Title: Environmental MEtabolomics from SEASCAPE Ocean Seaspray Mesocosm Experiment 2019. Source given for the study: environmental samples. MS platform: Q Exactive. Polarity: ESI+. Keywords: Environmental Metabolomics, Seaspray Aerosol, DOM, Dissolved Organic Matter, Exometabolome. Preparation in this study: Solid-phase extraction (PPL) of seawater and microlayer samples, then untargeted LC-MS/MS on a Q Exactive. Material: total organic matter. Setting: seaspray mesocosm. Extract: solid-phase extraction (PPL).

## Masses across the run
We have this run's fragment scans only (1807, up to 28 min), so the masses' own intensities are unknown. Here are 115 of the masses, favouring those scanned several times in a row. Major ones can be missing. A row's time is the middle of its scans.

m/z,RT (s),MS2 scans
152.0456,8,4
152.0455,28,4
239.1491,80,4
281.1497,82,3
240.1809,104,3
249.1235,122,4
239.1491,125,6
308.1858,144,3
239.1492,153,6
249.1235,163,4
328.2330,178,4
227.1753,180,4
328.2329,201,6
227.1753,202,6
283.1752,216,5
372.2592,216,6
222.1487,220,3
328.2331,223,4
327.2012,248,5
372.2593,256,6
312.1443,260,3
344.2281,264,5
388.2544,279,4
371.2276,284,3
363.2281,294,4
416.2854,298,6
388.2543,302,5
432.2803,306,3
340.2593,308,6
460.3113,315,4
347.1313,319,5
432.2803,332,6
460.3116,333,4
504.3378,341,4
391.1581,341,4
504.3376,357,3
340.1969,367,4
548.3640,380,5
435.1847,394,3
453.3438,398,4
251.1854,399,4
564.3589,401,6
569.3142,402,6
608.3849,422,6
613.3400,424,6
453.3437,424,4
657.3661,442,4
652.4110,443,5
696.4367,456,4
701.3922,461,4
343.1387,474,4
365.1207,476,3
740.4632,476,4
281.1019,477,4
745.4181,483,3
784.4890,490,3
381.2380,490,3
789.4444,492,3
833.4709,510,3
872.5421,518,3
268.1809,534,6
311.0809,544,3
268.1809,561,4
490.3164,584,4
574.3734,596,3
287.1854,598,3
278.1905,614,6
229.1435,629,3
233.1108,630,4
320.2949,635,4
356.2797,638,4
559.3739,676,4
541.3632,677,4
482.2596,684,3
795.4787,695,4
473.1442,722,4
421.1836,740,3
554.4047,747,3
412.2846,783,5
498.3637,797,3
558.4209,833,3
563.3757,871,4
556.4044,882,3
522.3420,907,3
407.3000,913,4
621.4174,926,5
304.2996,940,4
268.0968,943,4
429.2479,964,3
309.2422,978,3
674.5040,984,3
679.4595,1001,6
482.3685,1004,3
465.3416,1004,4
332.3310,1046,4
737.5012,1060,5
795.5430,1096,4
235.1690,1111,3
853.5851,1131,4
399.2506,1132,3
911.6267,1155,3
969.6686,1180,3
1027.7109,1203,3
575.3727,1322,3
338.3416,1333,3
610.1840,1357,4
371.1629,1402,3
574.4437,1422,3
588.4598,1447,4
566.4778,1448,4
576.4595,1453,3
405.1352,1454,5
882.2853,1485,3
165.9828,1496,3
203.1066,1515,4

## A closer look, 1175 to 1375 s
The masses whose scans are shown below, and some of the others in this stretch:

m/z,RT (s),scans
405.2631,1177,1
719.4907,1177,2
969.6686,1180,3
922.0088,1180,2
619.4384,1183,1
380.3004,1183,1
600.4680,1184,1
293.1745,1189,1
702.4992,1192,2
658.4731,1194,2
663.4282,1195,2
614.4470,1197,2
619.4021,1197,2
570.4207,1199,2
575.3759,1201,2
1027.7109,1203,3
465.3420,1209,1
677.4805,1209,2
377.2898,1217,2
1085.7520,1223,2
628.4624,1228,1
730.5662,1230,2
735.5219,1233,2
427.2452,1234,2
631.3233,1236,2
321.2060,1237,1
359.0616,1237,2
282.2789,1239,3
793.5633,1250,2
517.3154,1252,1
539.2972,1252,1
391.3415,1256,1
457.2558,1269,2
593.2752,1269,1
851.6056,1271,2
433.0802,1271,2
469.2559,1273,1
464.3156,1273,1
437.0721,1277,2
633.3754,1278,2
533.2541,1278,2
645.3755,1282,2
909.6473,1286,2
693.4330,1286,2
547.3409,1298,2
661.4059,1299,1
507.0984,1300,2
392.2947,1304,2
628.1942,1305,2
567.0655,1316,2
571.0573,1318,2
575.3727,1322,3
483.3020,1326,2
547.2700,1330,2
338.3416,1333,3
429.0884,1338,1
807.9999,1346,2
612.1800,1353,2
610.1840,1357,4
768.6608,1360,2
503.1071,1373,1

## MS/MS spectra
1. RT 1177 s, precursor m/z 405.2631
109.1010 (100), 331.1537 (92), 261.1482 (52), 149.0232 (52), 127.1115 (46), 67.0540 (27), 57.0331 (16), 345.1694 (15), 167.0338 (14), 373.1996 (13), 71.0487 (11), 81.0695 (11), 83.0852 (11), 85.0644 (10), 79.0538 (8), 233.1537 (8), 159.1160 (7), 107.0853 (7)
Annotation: Likely formula C24H36O5 ([M+H]+, ion C24H37O5+). Confidence 0.85. Likely class: Benzene and substituted derivatives.
Annotated peaks:
- 261.1482 = C16H21O3+ (C8H16O2 lost)
- 233.1537 = C15H21O2+ (C9H16O3 lost)
- 167.0338 = C8H7O4+
- 159.1160 = C12H15+
- 149.0232 = C8H5O3+
- 127.1115 = C8H15O+
- 109.1010 = C8H13+
- 107.0853 = C8H11+
- 85.0644 = C5H9O+
- 83.0852 = C6H11+
- 81.0695 = C6H9+
- 79.0538 = C6H7+
- 71.0487 = C4H7O+
- 67.0540 = C5H7+
- 57.0331 = C3H5O+

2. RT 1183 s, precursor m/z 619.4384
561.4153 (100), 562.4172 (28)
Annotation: Ion formula C31H64NaO10+; adduct and structure open. Another ion of the same compound would help confirm this.

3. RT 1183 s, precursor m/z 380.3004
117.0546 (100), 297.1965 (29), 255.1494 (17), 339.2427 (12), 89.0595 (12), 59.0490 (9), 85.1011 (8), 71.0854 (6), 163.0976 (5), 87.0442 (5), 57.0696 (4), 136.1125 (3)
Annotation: Likely formula C19H38O6 ([M+NH4]+, ion C19H42NO6+). Confidence 0.93.
Annotated peaks:
- 117.0546 = C5H9O3+
- 89.0595 = C4H9O2+
- 87.0442 = C4H7O2+
- 85.1011 = C6H13+
- 71.0854 = C5H11+
- 59.0490 = C3H7O+
- 57.0696 = C4H9+
Possible structures for C19H38O6 [M+NH4]+ (probability):
- methyl 2-[2-[2-(2-decoxyethoxy)ethoxy]ethoxy]acetate, CCCCCCCCCCOCCOCCOCCOCC(=O)OC (0.51)
- something else (0.49)

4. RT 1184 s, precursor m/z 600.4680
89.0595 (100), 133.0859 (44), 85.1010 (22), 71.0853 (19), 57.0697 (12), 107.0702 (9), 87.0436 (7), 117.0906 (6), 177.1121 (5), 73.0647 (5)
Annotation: [M+NH4]+ of Polidocanol (C30H62O10); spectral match. CCCCCCCCCCCCOCCOCCOCCOCCOCCOCCOCCOCCOCCO The spectrum does not place double bonds or branches. Compound class: Organic oxygen compounds > Organooxygen compounds.
Annotated peaks:
- 177.1121 = C8H17O4+
- 133.0859 = C6H13O3+
- 117.0906 = C6H13O2+
- 107.0702 = C4H11O3+
- 89.0595 = C4H9O2+
- 87.0436 = C4H7O2+
- 85.1010 = C6H13+
- 73.0647 = C4H9O+
- 71.0853 = C5H11+
- 57.0697 = C4H9+

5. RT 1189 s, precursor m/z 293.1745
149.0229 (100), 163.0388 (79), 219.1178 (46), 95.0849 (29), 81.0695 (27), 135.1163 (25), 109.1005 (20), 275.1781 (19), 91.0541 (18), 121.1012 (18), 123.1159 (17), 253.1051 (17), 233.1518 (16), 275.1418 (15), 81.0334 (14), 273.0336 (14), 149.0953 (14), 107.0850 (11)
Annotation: Ion formula probably C17H25O4+. Confidence 0.90.
Annotated peaks:
- 163.0388 = C9H7O3+ (C8H18O lost)
- 149.0953 = C10H13O+ (C7H12O3 lost)
- 149.0229 = C8H5O3+ (C9H20O lost)
- 135.1163 = C10H15+ (C7H10O4 lost)
- 123.1159 = C9H15+ (C8H10O4 lost)
- 121.1012 = C9H13+ (C8H12O4 lost)
- 109.1005 = C8H13+ (C9H12O4 lost)
- 107.0850 = C8H11+ (C9H14O4 lost)
- 95.0849 = C7H11+ (C10H14O4 lost)
- 91.0541 = C7H7+
- 81.0695 = C6H9+
- 81.0334 = C5H5O+

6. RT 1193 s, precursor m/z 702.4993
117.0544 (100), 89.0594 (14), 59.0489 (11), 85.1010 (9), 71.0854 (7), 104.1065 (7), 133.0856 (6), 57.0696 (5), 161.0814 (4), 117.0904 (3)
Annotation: Likely formula C34H68O13 ([M+NH4]+, ion C34H72NO13+). Confidence 0.99. Likely class: Carboxylic acids and derivatives.
Annotated peaks:
- 161.0814 = C7H13O4+
- 133.0856 = C6H13O3+
- 117.0544 = C5H9O3+
- 89.0594 = C4H9O2+
- 85.1010 = C6H13+
- 71.0854 = C5H11+
- 59.0489 = C3H7O+
- 57.0696 = C4H9+
Possible structures for C34H68O13 [M+NH4]+ (probability):
- CCCCCCCCCCCOCCOCCOCCOCCOCCOCCOCCOCCOCCOCCOCC(=O)OC (in silico) (0.20)
- CCCCCCCCCCCCOCCOCCOCCOCCOCCOCCOCCOCCOCCOCCOCC(=O)O (0.06)
- something else (0.74)

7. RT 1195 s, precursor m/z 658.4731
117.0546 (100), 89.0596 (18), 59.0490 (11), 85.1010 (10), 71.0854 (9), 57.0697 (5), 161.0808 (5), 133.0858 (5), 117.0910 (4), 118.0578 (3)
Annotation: Likely formula C32H64O12 ([M+NH4]+, ion C32H68NO12+). Confidence 0.99. Likely class: Carboxylic acids and derivatives.
Annotated peaks:
- 161.0808 = C7H13O4+
- 133.0858 = C6H13O3+
- 117.0546 = C5H9O3+
- 89.0596 = C4H9O2+
- 85.1010 = C6H13+
- 71.0854 = C5H11+
- 59.0490 = C3H7O+
- 57.0697 = C4H9+
Possible structures for C32H64O12 [M+NH4]+ (probability):
- CCCCCCCCCCCOCCOCCOCCOCCOCCOCCOCCOCCOCCOCC(=O)OC (in silico) (0.21)
- something else (0.79)

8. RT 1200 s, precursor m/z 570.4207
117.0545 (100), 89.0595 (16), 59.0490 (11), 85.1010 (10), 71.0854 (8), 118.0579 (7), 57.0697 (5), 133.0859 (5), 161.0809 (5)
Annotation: Likely formula C28H56O10 ([M+NH4]+, ion C28H60NO10+). Confidence 0.99. Likely class: Carboxylic acids and derivatives.
Annotated peaks:
- 161.0809 = C7H13O4+
- 133.0859 = C6H13O3+
- 117.0545 = C5H9O3+
- 89.0595 = C4H9O2+
- 85.1010 = C6H13+
- 71.0854 = C5H11+
- 59.0490 = C3H7O+
- 57.0697 = C4H9+
Possible structures for C28H56O10 [M+NH4]+ (probability):
- CCCCCCCCCCCOCCOCCOCCOCCOCCOCCOCCOCC(=O)OC (in silico) (0.19)
- CCCCCCCCCCOCCOCCOCCOCCOCCOCCOCCOCCC(=O)OC (0.06)
- something else (0.75)

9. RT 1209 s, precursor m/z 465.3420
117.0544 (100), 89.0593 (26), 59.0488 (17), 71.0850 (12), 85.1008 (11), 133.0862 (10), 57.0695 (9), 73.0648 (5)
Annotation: Ion formula C24H49O8+; adduct and structure open. Confidence 0.98. Likely class: Carboxylic acids and derivatives.
Annotated peaks:
- 133.0862 = C6H13O3+
- 117.0544 = C5H9O3+
- 89.0593 = C4H9O2+
- 85.1008 = C6H13+
- 73.0648 = C4H9O+
- 71.0850 = C5H11+
- 59.0488 = C3H7O+
- 57.0695 = C4H9+

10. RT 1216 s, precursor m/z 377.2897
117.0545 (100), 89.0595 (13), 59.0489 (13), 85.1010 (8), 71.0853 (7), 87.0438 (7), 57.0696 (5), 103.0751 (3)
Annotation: Likely formula C20H40O6 ([M+H]+, ion C20H41O6+). Confidence 0.99. Likely class: Carboxylic acids and derivatives.
Annotated peaks:
- 117.0545 = C5H9O3+
- 89.0595 = C4H9O2+
- 87.0438 = C4H7O2+
- 85.1010 = C6H13+
- 71.0853 = C5H11+
- 59.0489 = C3H7O+
- 57.0696 = C4H9+
Possible structures for C20H40O6 [M+H]+ (probability):
- CCCCCCCCCCCOCCOCCOCCOCC(=O)OC (in silico) (0.15)
- something else (0.85)

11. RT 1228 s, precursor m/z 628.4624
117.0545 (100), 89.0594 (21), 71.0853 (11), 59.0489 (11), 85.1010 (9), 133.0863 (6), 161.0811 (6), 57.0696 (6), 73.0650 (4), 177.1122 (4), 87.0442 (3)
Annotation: [M+NH4]+ of C31H62O11; a weak lead is CCCCCCCCCCCCOCCOCCOCCOCCOCCOCCOCCOCCOCC(=O)OC or something close to it. Confidence 0.65. Likely class: Carboxylic acids and derivatives.
Annotated peaks:
- 161.0811 = C7H13O4+
- 133.0863 = C6H13O3+
- 117.0545 = C5H9O3+
- 89.0594 = C4H9O2+
- 85.1010 = C6H13+
- 73.0650 = C4H9O+
- 71.0853 = C5H11+
- 59.0489 = C3H7O+
- 57.0696 = C4H9+

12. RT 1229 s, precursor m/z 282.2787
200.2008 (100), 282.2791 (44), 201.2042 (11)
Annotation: Likely formula C18H35NO ([M+H]+, ion C18H36NO+). Confidence 0.99.
Annotated peaks:
- 282.2791 = C18H36NO+ precursor
- 200.2008 = C12H26NO+ (C6H10 lost)
Possible structures for C18H35NO [M+H]+ (probability):
- N-cyclohexyldodecanamide, CCCCCCCCCCCC(=O)NC1CCCCC1 (0.46)
- something else (0.54)

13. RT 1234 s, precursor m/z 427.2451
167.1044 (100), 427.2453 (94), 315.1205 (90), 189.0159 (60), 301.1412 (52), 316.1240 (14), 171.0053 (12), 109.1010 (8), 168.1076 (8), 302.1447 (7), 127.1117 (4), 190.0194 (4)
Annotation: Likely formula C24H36O5 ([M+Na]+, ion C24H36NaO5+). Confidence 0.98. Likely class: Benzene and substituted derivatives.
Annotated peaks:
- 427.2453 = C24H36NaO5+ precursor
- 315.1205 = C16H20NaO5+ (C8H16 lost)
- 301.1412 = C16H22NaO4+ (C8H14O lost)
- 189.0159 = C8H6NaO4+
- 167.1044 = C8H16NaO2+
- 127.1117 = C8H15O+
- 109.1010 = C8H13+
Possible structures for C24H36O5 [M+Na]+ (probability):
- CCCCC(CC)COC(=O)c1ccccc1C(=O)OCC(CC)CCC(C)=O (in silico) (0.08)
- 2-O-octanoyl 1-O-octyl benzene-1,2-dicarboxylate, CCCCCCCCOC(=O)c1ccccc1C(=O)OC(=O)CCCCCCC (0.05)
- something else (0.87)

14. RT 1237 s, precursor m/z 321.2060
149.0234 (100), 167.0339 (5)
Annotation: Likely formula C19H28O4 ([M+H]+, ion C19H29O4+). Confidence 0.98. Likely class: Benzene and substituted derivatives.
Annotated peaks:
- 167.0339 = C8H7O4+ (C11H22 lost)
- 149.0234 = C8H5O3+ (C11H24O lost)
Possible structures for C19H28O4 [M+H]+ (probability):
- CCCCCCC(C)OC(=O)c1ccccc1C(=O)OCCC (in silico) (0.14)
- Phthalic acid, octyl propyl ester, CCCCCCCCOC(=O)c1ccccc1C(=O)OCCC (0.09)
- 2-undecoxycarbonylbenzoic acid, CCCCCCCCCCCOC(=O)c1ccccc1C(=O)O (0.06)
- 2-O-(2-ethylhexyl) 1-O-propyl benzene-1,2-dicarboxylate, CCCCC(CC)COC(=O)c1ccccc1C(=O)OCCC (0.03)
- CCCCCC(CC)OC(=O)c1ccccc1C(=O)OCCC (in silico) (0.03)
- something else (0.65)

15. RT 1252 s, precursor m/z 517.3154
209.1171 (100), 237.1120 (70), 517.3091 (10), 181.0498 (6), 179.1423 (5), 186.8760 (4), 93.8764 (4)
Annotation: Ion formula C30H45O7+; adduct and structure open. Confidence 0.99.
Annotated peaks:
- 517.3091 = C30H45O7+ precursor
- 237.1120 = C13H17O4+
- 209.1171 = C12H17O3+
- 181.0498 = C9H9O4+
- 179.1423 = C12H19O+

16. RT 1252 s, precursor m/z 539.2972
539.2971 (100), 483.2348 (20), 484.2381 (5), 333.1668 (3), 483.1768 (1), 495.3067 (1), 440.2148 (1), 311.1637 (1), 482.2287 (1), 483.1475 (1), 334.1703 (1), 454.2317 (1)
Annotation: Likely formula C30H44O7 ([M+Na]+, ion C30H44NaO7+). Confidence 0.82.
Annotated peaks:
- 539.2971 = C30H44NaO7+ precursor
- 495.3067 = C29H44NaO5+ (CO2 lost)
- 483.2348 = C26H36NaO7+ (C4H8 lost)
- 333.1668 = C17H26NaO5+
- 311.1637 = C20H23O3+

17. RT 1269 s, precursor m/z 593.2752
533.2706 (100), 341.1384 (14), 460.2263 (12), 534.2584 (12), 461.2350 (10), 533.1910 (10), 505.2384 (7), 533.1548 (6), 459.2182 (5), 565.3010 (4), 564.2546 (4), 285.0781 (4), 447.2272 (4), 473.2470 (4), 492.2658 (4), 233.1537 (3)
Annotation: Ion formula probably C35H37N4O5+. Another ion of the same compound would help confirm this.

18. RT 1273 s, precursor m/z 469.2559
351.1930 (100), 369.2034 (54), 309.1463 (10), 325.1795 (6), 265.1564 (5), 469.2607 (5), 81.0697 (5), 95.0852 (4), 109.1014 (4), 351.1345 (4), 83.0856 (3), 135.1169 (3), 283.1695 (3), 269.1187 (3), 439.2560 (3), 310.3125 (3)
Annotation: Ion formula probably C26H38NaO6+. Confidence 0.60.
Annotated peaks:
- 469.2607 = C26H38NaO6+ precursor
- 369.2034 = C21H30NaO4+ (C5H8O2 lost)
- 351.1930 = C21H28NaO3+ (C5H10O3 lost)
- 325.1795 = C21H25O3+
- 309.1463 = C18H22NaO3+ (C8H16O3 lost)
- 265.1564 = C17H22NaO+
- 109.1014 = C8H13+
- 95.0852 = C7H11+
- 81.0697 = C6H9+

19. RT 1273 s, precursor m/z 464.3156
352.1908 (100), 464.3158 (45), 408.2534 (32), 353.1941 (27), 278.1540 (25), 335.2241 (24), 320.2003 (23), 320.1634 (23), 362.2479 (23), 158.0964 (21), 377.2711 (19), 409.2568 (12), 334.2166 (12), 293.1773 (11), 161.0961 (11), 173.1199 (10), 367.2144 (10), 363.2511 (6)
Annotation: Ion formula C30H42NO3+; adduct and structure open. Confidence 0.92.
Annotated peaks:
- 464.3158 = C30H42NO3+ precursor
- 408.2534 = C26H34NO3+ (C4H8 lost)
- 377.2711 = C26H35NO+•
- 362.2479 = C25H32NO+ (C5H10O2 lost)
- 352.1908 = C22H26NO3+ (C8H16 lost)
- 335.2241 = C23H29NO+•
- 334.2166 = C23H28NO+ (C7H14O2 lost)
- 320.2003 = C22H26NO+ (C8H16O2 lost)
- 320.1634 = C21H22NO2+ (C9H20O lost)
- 293.1773 = C20H23NO+•
- 278.1540 = C19H20NO+ (C11H22O2 lost)
- 161.0961 = C11H13O+
- 158.0964 = C11H12N+

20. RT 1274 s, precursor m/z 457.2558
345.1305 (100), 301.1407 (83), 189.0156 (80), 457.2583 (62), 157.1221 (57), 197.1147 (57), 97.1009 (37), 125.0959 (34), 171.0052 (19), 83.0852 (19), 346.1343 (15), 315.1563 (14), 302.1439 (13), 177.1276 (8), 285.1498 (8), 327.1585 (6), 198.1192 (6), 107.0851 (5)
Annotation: By mass alone: 157.1221 C9H17O2+, 125.0959 C8H13O+, 107.0851 C8H11+, 97.1009 C7H13+, 83.0852 C6H11+. Ranked ion formulas (unconfirmed): C25H38NaO6+ 0.12.

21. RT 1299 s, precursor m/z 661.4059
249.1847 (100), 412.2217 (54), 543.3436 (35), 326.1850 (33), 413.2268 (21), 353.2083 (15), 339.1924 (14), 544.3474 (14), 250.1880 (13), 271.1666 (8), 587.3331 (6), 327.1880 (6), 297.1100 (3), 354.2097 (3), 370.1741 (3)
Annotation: Ion formula probably C39H58NaO7+. Confidence 0.68.
Annotated peaks:
- 587.3331 = C35H48NaO6+ (C4H10O lost)
- 543.3436 = C34H48NaO4+ (C5H10O3 lost)
- 412.2217 = C23H33NaO5+•
- 353.2083 = C21H30NaO3+
- 339.1924 = C20H28NaO3+
- 326.1850 = C19H27NaO3+•
- 271.1666 = C16H24NaO2+
- 249.1847 = C16H25O2+

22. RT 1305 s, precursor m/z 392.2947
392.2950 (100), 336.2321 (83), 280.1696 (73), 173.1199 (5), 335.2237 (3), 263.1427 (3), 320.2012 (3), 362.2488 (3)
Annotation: Likely formula C27H37NO ([M+H]+, ion C27H38NO+). Confidence 0.81.
Annotated peaks:
- 392.2950 = C27H38NO+ precursor
- 336.2321 = C23H30NO+ (C4H8 lost)
- 280.1696 = C19H22NO+ (C8H16 lost)

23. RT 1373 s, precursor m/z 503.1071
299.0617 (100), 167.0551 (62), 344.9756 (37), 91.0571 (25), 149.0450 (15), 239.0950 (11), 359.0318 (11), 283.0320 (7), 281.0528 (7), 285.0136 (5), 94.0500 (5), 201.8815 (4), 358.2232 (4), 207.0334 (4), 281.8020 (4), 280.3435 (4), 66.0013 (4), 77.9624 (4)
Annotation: Reads as siloxane background ion. Confidence 0.95.

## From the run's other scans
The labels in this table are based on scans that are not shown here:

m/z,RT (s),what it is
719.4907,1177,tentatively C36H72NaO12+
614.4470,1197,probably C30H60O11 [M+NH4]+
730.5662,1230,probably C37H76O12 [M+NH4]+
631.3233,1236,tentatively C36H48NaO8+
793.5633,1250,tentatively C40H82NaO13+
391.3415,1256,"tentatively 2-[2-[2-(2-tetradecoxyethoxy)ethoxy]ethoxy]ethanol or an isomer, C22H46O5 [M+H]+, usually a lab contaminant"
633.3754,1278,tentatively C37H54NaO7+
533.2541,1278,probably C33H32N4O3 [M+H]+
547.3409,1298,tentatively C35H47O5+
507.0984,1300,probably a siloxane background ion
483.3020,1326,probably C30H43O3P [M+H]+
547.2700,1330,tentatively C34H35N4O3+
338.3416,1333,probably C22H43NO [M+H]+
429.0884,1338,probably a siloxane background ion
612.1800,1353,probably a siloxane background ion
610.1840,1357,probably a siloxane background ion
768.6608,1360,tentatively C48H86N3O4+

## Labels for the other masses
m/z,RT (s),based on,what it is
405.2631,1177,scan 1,probably C24H36O5 [M+H]+
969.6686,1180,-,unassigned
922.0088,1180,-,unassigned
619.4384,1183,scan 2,probably C31H64NaO10+
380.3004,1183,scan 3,"probably C19H38O6 [M+NH4]+, in a PEG-type series, so probably a contaminant"
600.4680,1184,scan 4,"putatively Polidocanol or an isomer, C30H62O10 [M+NH4]+, usually a lab contaminant"
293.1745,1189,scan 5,tentatively C17H25O4+
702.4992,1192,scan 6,probably C34H68O13 [M+NH4]+
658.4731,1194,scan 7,probably C32H64O12 [M+NH4]+
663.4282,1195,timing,probably [M+Na]+ of the molecule that gives 658.4731 (C32H64O12)
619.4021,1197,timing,probably [M+Na]+ of the molecule that gives 614.4470 (C30H60O11)
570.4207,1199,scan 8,probably C28H56O10 [M+NH4]+
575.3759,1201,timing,probably [M+Na]+ of the molecule that gives 570.4207 (C28H56O10)
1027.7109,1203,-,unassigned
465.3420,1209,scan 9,C24H49O8+
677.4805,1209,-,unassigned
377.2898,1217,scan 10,probably C20H40O6 [M+H]+
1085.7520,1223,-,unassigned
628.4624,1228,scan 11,"tentatively CCCCCCCCCCCCOCCOCCOCCOCCOCCOCCOCCOCCOCC(=O)OC or an isomer, C31H62O11 [M+NH4]+, usually a lab contaminant"
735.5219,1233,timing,probably [M+Na]+ of the molecule that gives 730.5662 (C37H76O12)
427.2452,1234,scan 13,probably C24H36O5 [M+Na]+
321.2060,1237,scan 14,probably C19H28O4 [M+H]+
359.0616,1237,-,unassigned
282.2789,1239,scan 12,probably C18H35NO [M+H]+
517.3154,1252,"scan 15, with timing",probably [M+H]+ of the molecule that gives 539.2972 (C30H44O7)
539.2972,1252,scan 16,probably C30H44O7 [M+Na]+
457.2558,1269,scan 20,unassigned
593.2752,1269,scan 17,tentatively C35H37N4O5+
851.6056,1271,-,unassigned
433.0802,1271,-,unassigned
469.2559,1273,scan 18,tentatively C26H38NaO6+
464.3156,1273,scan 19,C30H42NO3+
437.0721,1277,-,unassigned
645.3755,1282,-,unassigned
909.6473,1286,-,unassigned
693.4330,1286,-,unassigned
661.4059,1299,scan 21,tentatively C39H58NaO7+
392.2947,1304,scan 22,probably C27H37NO [M+H]+
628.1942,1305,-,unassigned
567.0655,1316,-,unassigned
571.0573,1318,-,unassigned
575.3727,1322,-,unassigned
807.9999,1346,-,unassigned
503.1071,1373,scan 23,probably a siloxane background ion

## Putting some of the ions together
- At 1194 s, 2 masses probably come from one molecule, C32H64O12: 658.4731 [M+NH4]+ and 663.4282 [M+Na]+.
- At 1197 s, 2 masses probably come from one molecule, C30H60O11: 614.4470 [M+NH4]+ and 619.4021 [M+Na]+.
- At 1199 s, 2 masses probably come from one molecule, C28H56O10: 570.4207 [M+NH4]+ and 575.3759 [M+Na]+.
- At 1230 s, 2 masses probably come from one molecule, C37H76O12: 730.5662 [M+NH4]+ and 735.5219 [M+Na]+.
- At 1252 s, 2 masses probably come from one molecule, C30H44O7: 539.2972 [M+Na]+ and 517.3154 [M+H]+.